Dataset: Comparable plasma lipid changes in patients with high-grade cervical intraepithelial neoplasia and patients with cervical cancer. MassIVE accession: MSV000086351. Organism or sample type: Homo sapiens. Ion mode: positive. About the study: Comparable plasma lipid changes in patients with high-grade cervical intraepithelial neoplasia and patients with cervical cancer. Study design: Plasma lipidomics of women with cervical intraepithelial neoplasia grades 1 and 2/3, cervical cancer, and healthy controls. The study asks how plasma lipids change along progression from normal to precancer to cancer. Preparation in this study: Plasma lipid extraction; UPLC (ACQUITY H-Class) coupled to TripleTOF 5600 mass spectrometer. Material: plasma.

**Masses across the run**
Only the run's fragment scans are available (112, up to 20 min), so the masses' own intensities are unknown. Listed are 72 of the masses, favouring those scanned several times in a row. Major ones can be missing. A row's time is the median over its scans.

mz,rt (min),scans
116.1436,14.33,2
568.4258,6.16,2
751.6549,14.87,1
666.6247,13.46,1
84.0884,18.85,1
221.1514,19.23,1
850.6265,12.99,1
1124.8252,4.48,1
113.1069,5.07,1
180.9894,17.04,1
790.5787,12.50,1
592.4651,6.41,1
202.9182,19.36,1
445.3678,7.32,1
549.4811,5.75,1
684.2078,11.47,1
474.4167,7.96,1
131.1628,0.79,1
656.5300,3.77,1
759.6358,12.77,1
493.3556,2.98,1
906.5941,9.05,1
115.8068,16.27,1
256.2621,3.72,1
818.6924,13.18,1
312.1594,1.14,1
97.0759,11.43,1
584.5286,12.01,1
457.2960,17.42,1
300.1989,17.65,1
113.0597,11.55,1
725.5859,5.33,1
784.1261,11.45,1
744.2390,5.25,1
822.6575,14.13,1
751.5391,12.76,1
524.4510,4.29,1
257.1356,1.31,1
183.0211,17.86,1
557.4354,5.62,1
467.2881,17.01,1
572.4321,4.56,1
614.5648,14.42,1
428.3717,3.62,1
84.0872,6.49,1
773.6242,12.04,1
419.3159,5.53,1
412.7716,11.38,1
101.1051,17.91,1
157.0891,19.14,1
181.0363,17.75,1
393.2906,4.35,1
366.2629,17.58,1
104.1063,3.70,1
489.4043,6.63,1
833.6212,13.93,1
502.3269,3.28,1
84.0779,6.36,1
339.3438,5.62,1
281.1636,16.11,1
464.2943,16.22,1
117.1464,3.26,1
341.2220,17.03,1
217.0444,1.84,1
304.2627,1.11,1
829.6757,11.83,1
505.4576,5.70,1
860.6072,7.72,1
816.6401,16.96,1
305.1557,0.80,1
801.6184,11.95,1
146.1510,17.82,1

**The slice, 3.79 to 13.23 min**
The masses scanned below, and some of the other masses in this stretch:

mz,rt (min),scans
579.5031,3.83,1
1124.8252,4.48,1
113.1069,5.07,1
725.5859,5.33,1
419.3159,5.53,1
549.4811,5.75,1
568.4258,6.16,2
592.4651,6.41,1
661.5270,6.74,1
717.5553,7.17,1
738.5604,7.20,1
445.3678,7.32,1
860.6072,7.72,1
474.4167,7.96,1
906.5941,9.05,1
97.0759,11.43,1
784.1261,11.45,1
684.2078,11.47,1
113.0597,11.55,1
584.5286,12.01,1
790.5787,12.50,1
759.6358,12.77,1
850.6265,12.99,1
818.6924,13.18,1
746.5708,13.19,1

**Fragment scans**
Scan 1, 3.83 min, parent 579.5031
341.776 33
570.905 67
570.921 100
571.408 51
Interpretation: Likely inorganic or metal-containing ion. Confidence 0.65.

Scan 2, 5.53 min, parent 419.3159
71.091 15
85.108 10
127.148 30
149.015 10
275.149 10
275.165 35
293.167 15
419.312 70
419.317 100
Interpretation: Ion formula probably C26H43O4+.

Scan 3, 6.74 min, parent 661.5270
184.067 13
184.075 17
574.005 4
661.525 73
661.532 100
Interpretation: Ion C36H74N2O6P+, likely [M+H]+ of C36H73N2O6P; structure open.

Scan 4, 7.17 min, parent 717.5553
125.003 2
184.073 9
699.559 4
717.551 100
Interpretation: Ion formula probably C39H78N2O7P+. Confidence 0.70.
Peak assignments: 184.073: C5H15NO4P+ | 717.551: C39H78N2O7P+ (precursor)

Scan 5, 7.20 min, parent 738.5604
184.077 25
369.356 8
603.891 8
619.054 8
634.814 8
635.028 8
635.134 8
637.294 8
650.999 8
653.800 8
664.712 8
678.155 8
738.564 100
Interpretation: Ion formula probably C42H78N2O6P+. The selected precursor is its M+1 isotope peak.

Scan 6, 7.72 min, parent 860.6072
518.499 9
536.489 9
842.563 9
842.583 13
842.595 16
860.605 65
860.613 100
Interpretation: Ion formula probably C46H86NO13+. A better scan would help confirm this.

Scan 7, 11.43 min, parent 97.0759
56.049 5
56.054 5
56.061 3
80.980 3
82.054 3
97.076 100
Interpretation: Ion formula probably C5H9N2+.

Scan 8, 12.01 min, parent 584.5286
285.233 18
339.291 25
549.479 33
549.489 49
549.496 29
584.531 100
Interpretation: Ion formula probably C35H70NO5+. A better scan would help confirm this. Confidence 0.63.
Peak assignments: 339.291: C21H39O3+ | 549.489: C35H65O4+ (H2O + NH3 lost) | 584.531: C35H70NO5+ (precursor)

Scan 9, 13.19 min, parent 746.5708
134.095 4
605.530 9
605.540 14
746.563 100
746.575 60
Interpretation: Ion C41H81NO8P+, likely [M+H]+ of C41H80NO8P; structure open. Confidence 0.82.
Peak assignments: 134.095: C9H12N+ | 746.563: C41H81NO8P+ (precursor) | 746.575: C41H81NO8P+ (precursor)

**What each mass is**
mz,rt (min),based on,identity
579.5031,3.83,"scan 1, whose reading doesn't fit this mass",not assigned
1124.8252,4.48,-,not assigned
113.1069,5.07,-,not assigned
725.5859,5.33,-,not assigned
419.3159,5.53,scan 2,tentatively C26H43O4+
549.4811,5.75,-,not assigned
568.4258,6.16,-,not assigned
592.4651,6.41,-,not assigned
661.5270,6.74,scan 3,probably C36H73N2O6P [M+H]+
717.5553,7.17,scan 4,tentatively C39H78N2O7P+
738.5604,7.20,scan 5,perhaps an isotope peak of C42H78N2O6P+
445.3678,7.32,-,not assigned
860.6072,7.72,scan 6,tentatively C46H86NO13+
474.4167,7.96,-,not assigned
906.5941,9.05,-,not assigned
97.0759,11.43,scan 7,tentatively C5H9N2+
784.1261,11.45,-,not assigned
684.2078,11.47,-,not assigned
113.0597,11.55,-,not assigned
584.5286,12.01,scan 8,tentatively C35H70NO5+
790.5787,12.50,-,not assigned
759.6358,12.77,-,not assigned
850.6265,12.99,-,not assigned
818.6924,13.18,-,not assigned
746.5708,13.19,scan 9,probably C41H80NO8P [M+H]+